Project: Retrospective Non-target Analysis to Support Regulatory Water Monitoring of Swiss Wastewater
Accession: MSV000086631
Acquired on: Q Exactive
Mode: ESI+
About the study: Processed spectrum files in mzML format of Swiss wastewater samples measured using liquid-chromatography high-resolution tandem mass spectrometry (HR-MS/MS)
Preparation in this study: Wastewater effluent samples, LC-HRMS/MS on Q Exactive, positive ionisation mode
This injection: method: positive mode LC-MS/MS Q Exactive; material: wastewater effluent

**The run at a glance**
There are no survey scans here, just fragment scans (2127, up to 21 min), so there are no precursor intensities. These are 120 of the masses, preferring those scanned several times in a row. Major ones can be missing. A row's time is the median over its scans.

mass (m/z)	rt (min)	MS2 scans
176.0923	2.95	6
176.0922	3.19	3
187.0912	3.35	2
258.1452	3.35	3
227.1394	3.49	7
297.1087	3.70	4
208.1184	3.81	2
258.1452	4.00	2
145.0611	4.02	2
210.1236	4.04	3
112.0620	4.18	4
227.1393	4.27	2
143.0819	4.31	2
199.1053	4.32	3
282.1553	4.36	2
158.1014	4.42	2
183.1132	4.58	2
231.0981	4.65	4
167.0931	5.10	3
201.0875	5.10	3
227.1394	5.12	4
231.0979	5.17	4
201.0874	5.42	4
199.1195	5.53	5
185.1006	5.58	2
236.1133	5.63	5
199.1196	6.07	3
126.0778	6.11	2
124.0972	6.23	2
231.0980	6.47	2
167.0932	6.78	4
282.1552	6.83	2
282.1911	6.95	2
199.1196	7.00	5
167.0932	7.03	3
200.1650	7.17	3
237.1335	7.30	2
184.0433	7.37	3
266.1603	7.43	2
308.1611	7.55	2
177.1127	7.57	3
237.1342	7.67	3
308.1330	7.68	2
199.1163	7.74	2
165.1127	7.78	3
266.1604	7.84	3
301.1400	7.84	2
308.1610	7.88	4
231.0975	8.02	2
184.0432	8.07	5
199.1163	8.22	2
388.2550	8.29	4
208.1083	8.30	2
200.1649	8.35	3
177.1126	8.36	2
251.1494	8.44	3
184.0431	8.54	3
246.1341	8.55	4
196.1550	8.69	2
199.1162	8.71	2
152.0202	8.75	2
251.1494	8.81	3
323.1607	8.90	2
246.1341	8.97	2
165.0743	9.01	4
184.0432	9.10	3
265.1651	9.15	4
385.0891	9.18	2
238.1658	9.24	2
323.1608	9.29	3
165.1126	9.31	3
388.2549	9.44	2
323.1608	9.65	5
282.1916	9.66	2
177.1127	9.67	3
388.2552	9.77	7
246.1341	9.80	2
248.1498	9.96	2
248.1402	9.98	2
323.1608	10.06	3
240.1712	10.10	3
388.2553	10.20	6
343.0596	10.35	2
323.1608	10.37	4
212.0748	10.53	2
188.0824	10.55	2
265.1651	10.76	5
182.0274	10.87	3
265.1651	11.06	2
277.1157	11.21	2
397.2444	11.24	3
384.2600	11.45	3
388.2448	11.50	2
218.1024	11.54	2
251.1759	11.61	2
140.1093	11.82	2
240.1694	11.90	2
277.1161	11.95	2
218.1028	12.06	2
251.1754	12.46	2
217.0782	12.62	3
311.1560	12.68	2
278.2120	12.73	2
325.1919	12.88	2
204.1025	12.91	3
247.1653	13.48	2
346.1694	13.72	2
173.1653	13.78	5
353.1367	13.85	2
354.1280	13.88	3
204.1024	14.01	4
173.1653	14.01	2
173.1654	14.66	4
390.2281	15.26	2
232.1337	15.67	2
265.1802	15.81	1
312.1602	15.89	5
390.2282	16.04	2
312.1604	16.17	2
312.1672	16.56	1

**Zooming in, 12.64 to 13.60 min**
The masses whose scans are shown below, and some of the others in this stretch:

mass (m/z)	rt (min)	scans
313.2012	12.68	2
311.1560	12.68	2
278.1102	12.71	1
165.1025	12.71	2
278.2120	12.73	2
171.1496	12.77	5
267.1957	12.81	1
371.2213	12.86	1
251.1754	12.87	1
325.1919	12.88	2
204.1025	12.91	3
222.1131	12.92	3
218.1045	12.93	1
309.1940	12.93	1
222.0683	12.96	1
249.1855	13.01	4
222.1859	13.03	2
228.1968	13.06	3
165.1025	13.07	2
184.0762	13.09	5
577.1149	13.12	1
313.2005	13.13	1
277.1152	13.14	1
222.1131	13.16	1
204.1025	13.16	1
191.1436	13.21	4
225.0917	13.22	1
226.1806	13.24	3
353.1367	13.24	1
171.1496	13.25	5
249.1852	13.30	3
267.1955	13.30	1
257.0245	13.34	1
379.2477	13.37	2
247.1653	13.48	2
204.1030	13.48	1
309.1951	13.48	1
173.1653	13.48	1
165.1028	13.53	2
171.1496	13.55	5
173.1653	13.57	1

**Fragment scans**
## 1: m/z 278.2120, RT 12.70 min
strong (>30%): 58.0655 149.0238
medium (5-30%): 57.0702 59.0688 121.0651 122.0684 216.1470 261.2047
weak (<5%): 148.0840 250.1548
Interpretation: Composition C17H28NO2+; not identified further. Some main peaks are unassigned, so the spectrum may be mixed.

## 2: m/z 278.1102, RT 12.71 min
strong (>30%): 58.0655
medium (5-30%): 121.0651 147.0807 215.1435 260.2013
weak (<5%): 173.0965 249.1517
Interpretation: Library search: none. No confident formula. Small ions: 121.0651 C8H9O+, 58.0655 C3H8N+.

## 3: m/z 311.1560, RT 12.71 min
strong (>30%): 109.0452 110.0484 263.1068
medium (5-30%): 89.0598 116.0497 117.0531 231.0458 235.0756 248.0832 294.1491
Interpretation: Likely N-desmethyl-citalopram, CNCCCC1(c2ccc(F)cc2)OCc2cc(C#N)ccc21 (C19H19FN2O, [M+H]+).
Peaks:
  116.0497: C8H6N+
  110.0484: C5H6N2O+•
  109.0452: C7H6F+ fluorobenzyl
Ranked candidates for C19H19FN2O [M+H]+:
  N-desmethyl-citalopram, CNCCCC1(c2ccc(F)cc2)OCc2cc(C#N)ccc21, p=80%
  none of these, p=20%

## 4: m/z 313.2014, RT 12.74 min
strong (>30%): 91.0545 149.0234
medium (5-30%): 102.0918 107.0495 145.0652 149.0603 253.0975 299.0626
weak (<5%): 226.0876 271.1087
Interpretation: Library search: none. No confident formula. Small ions: 107.0495 C7H7O+, 102.0918 C5H12NO+, 91.0545 C7H7+.

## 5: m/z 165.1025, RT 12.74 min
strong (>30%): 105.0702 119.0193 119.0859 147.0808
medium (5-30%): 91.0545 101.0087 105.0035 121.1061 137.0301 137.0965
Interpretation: Composition C9H13N2O+; not identified further.

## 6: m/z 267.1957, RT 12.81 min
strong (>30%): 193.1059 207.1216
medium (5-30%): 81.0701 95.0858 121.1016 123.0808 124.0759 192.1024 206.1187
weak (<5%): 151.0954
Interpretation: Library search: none. No confident formula. Small ions: 123.0808 C8H11O+, 121.1016 C9H13+, 95.0858 C7H11+, 81.0701 C6H9+.

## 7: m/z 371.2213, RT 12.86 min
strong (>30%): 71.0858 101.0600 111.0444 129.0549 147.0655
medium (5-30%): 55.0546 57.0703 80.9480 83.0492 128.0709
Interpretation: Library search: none. Ranked ion formulas (unconfirmed): C16H36O7P+, score 0.09. Small ions: 147.0655 C6H11O4+, 129.0549 C6H9O3+, 128.0709 C6H10NO2+, 111.0444 C6H7O2+, 101.0600 C5H9O2+, 83.0492 C5H7O+, 71.0858 C5H11+, 57.0703 C4H9+, 55.0546 C4H7+.

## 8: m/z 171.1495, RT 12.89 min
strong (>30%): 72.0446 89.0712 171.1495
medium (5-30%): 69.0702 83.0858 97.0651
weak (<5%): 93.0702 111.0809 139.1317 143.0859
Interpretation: Ion C9H19N2O+, likely [M+H]+ of C9H18N2O; structure open.
Peaks:
  171.1495: C9H19N2O+ (precursor)
  111.0809: C7H11O+ loss of C2H8N2
  97.0651: C6H9O+ loss of C3H10N2
  93.0702: C7H9+
  89.0712: C3H9N2O+ loss of C6H10
  83.0858: C6H11+ loss of C3H8N2O
  72.0446: C3H6NO+ loss of C6H13N
  69.0702: C5H9+
Ranked candidates for C9H18N2O [M+H]+:
  3-Cyclohexyl-1,1-dimethylurea, CN(C)C(=O)NC1CCCCC1, p=46%
  none of these, p=54%

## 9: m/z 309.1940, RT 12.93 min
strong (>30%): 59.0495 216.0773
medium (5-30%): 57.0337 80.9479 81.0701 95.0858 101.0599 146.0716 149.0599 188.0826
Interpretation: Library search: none. No confident formula. Small ions: 146.0716 C8H8N3+, 101.0599 C5H9O2+, 95.0858 C7H11+, 81.0701 C6H9+, 59.0495 C3H7O+, 57.0337 C3H5O+.

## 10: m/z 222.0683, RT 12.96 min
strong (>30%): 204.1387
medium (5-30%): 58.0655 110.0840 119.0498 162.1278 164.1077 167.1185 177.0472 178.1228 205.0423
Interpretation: Ion formula probably C12H13ClNO+. The call may need more than this one scan. Some main peaks are unassigned, so the spectrum may be mixed.

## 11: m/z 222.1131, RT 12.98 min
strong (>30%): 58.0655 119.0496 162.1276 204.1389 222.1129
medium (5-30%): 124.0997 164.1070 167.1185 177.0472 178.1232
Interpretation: Ion C12H16NO3+, likely [M+H]+ of C12H15NO3; structure open.

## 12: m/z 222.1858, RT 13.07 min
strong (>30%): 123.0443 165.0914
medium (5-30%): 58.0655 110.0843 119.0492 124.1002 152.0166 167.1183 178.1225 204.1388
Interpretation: Ion formula probably C14H24NO+. The call may need more than this one scan. Some main peaks are unassigned, so the spectrum may be mixed.

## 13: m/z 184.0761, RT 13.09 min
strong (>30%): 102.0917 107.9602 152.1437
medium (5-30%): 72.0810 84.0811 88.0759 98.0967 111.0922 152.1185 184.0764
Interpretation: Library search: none. No confident formula. Small ions: 111.0922 C6H11N2+, 88.0759 C4H10NO+.

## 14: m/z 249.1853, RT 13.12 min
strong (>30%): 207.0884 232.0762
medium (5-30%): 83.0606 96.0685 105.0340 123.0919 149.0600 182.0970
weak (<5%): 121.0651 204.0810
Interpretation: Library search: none. No confident formula.

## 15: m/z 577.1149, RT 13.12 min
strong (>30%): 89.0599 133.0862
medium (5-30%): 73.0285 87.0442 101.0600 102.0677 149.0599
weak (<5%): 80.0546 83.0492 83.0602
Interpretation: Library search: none. Ranked ion formulas (unconfirmed): C33H21O10+, score 0.69. The first would be C33H20O10 as [M+H]+. Assuming C33H21O10+: fragment formulas: 149.0599 C9H9O2+, 83.0492 C5H7O+, 73.0285 C3H5O2+.

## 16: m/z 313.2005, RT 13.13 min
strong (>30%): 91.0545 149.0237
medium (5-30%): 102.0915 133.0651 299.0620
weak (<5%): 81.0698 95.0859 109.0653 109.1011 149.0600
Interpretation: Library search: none. No confident formula. Small ions: 102.0915 C5H12NO+, 91.0545 C7H7+.

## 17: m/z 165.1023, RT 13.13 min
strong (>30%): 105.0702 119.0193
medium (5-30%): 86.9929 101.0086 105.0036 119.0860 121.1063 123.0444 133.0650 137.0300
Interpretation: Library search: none. No confident formula. Small ions: 119.0860 C9H11+, 105.0702 C8H9+.

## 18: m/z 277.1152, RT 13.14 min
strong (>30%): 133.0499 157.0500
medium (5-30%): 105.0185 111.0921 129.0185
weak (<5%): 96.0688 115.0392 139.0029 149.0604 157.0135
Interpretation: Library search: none. No confident formula. Small ions: 157.0500 C7H9O4+, 133.0499 C5H9O4+, 129.0185 C5H5O4+, 111.0921 C6H11N2+, 105.0185 C3H5O4+.

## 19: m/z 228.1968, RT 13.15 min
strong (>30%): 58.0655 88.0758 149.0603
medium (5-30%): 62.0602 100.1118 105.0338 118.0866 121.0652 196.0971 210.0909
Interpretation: Ion formula probably C13H26NO2+.
Peaks:
  121.0652: C8H9O+
  118.0866: C5H12NO2+
  100.1118: C6H14N+
  88.0758: C4H10NO+
  62.0602: C2H8NO+
  58.0655: C3H8N+

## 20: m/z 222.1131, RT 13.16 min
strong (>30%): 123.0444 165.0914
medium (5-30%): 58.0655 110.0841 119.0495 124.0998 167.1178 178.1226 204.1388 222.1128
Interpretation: [M+H]+ of C12H15NO3; a weak lead is Carbofuran, CNC(=O)Oc1cccc2c1OC(C)(C)C2 or something close to it.
Peaks:
  222.1128: C12H16NO3+ (precursor)
  178.1226: C11H16NO+ loss of CO2
  165.0914: C10H13O2+ loss of C2H3NO
  123.0444: C7H7O2+ loss of C5H9NO
  119.0495: C8H7O+
  58.0655: C3H8N+
Ranked candidates for C12H15NO3 [M+H]+:
  Carbofuran, CNC(=O)Oc1cccc2c1OC(C)(C)C2, p=43%
  none of these, p=57%

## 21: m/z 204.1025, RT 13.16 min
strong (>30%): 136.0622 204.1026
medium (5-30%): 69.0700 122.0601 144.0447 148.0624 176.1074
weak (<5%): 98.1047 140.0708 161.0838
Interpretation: Ion formula probably C12H14NO2+. A better scan would help confirm this. Some main peaks are unassigned, so the spectrum may be mixed.

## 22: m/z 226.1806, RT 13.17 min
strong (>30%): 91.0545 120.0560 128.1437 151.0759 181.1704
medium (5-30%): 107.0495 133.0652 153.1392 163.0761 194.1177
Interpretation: Composition C13H24NO2+; not identified further. A better scan would help confirm this.

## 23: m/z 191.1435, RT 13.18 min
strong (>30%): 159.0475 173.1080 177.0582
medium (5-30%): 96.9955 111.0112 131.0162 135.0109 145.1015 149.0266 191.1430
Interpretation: Ion formula probably C13H19O+. Some main peaks are unassigned, so the spectrum may be mixed.

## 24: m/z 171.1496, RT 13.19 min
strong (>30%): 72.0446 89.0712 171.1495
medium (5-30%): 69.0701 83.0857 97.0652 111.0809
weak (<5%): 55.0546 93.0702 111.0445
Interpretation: Tentatively 3-Cyclohexyl-1,1-dimethylurea, CN(C)C(=O)NC1CCCCC1 (C9H18N2O, [M+H]+).
Peaks:
  171.1495: C9H19N2O+ (precursor)
  111.0809: C7H11O+ loss of C2H8N2
  97.0652: C6H9O+ loss of C3H10N2
  93.0702: C7H9+
  89.0712: C3H9N2O+ loss of C6H10
  83.0857: C6H11+ loss of C3H8N2O
  72.0446: C3H6NO+ loss of C6H13N
  69.0701: C5H9+
  55.0546: C4H7+
Ranked candidates for C9H18N2O [M+H]+:
  3-Cyclohexyl-1,1-dimethylurea, CN(C)C(=O)NC1CCCCC1, p=63%
  none of these, p=37%

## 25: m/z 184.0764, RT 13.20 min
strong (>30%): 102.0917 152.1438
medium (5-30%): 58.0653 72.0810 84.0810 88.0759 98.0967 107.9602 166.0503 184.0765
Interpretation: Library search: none. No confident formula. Small ions: 88.0759 C4H10NO+, 58.0653 C3H8N+.

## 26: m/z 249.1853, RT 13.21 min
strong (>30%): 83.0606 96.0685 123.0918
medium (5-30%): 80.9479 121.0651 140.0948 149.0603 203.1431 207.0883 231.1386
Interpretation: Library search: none. No confident formula. Neutral losses: C2H6O to 203.1431. Small ions: 121.0651 C8H9O+.

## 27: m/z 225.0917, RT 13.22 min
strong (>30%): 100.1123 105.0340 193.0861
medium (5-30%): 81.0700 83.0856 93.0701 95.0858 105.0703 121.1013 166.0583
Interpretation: Ion formula probably C15H13O2+. The call may need more than this one scan.

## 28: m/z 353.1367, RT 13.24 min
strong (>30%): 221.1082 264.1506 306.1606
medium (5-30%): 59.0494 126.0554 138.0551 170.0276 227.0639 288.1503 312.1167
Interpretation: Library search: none. No confident formula. Small ions: 138.0551 C7H8NO2+, 126.0554 C6H8NO2+, 59.0494 C3H7O+.

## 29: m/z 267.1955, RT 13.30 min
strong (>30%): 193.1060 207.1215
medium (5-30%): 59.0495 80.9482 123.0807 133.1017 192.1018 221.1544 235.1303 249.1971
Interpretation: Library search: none. No confident formula. Neutral losses: C2H6O to 221.1544. Small ions: 133.1017 C10H13+, 123.0807 C8H11O+, 59.0495 C3H7O+.

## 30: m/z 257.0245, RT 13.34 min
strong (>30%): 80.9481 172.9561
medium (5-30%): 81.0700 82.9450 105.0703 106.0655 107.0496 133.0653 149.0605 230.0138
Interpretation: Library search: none. No confident formula. Small ions: 107.0496 C7H7O+, 106.0655 C7H8N+, 105.0703 C8H9+.

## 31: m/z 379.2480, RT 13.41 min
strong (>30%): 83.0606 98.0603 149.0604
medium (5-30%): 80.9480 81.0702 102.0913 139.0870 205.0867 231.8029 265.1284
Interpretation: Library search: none. No confident formula. Small ions: 139.0870 C7H11N2O+, 102.0913 C5H12NO+, 98.0603 C5H8NO+, 83.0606 C4H7N2+, 81.0702 C6H9+.

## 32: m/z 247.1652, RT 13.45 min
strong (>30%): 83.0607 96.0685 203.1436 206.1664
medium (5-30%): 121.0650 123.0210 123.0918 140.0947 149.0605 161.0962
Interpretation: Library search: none. No confident formula. Small ions: 83.0607 C4H7N2+.

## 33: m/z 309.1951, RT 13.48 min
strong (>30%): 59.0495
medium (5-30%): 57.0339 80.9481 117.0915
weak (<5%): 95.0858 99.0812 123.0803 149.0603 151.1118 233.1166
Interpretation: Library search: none. No confident formula. Small ions: 117.0915 C6H13O2+, 59.0495 C3H7O+, 57.0339 C3H5O+.

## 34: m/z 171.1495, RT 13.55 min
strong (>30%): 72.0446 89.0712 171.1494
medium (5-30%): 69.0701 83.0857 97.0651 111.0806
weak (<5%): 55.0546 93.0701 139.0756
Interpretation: Ion C9H19N2O+, likely [M+H]+ of C9H18N2O; structure open.
Peaks:
  171.1494: C9H19N2O+ (precursor)
  111.0806: C7H11O+ loss of C2H8N2
  97.0651: C6H9O+ loss of C3H10N2
  93.0701: C7H9+
  89.0712: C3H9N2O+ loss of C6H10
  83.0857: C6H11+ loss of C3H8N2O
  72.0446: C3H6NO+ loss of C6H13N
  69.0701: C5H9+
  55.0546: C4H7+
Ranked candidates for C9H18N2O [M+H]+:
  3-Cyclohexyl-1,1-dimethylurea, CN(C)C(=O)NC1CCCCC1, p=47%
  none of these, p=53%

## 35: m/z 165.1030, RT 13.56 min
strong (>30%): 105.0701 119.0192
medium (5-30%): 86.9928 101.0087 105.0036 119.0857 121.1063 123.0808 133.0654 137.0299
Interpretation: Ion formula probably C9H13N2O+. The call may need more than this one scan.

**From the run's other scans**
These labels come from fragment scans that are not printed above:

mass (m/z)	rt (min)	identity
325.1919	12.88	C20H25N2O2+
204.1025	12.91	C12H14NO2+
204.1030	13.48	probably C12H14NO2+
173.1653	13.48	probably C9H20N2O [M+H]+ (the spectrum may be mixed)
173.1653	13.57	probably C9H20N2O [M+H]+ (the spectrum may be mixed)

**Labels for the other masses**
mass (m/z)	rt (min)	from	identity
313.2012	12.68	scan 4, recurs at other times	unlabelled (perhaps background, or a peak's tail)
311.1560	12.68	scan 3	likely N-desmethyl-citalopram, C19H19FN2O [M+H]+
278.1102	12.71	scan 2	unlabelled
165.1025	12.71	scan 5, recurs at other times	probably C9H13N2O+ (perhaps background, or a peak's tail)
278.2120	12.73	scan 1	probably C17H28NO2+ (the spectrum may be mixed)
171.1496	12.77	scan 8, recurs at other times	probably C9H18N2O [M+H]+ (perhaps background, or a peak's tail)
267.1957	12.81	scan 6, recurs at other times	unlabelled (perhaps background, or a peak's tail)
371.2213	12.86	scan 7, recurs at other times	unlabelled (perhaps background, or a peak's tail)
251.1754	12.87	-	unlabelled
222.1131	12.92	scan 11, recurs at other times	probably C12H15NO3 [M+H]+ (perhaps background, or a peak's tail)
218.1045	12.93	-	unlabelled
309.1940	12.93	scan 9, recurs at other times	unlabelled (perhaps background, or a peak's tail)
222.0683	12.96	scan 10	tentatively C12H13ClNO+ (the spectrum may be mixed)
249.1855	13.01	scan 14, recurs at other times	unlabelled (perhaps background, or a peak's tail)
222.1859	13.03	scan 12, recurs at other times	tentatively C14H24NO+ (the spectrum may be mixed) (perhaps background, or a peak's tail)
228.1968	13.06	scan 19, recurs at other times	tentatively C13H26NO2+ (perhaps background, or a peak's tail)
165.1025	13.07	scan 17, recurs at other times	unlabelled (perhaps background, or a peak's tail)
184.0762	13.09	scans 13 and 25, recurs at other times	unlabelled (perhaps background, or a peak's tail)
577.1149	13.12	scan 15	unlabelled
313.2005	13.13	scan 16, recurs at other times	unlabelled (perhaps background, or a peak's tail)
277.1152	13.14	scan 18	unlabelled
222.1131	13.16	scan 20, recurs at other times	tentatively Carbofuran or an isomer, C12H15NO3 [M+H]+ (perhaps background, or a peak's tail)
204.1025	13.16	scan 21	tentatively C12H14NO2+ (the spectrum may be mixed)
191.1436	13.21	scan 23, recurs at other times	tentatively C13H19O+ (the spectrum may be mixed) (perhaps background, or a peak's tail)
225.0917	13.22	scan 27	tentatively C15H13O2+
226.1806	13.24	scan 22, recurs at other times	probably C13H24NO2+ (perhaps background, or a peak's tail)
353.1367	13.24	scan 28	unlabelled
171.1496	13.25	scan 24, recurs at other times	tentatively 3-Cyclohexyl-1,1-dimethylurea, C9H18N2O [M+H]+ (perhaps background, or a peak's tail)
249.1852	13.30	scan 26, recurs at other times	unlabelled (perhaps background, or a peak's tail)
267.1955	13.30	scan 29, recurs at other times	unlabelled (perhaps background, or a peak's tail)
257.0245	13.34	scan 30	unlabelled
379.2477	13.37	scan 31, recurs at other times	unlabelled (perhaps background, or a peak's tail)
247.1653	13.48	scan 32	unlabelled
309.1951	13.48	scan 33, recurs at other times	unlabelled (perhaps background, or a peak's tail)
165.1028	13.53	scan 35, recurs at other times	tentatively C9H13N2O+ (perhaps background, or a peak's tail)
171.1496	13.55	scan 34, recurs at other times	probably C9H18N2O [M+H]+ (perhaps background, or a peak's tail)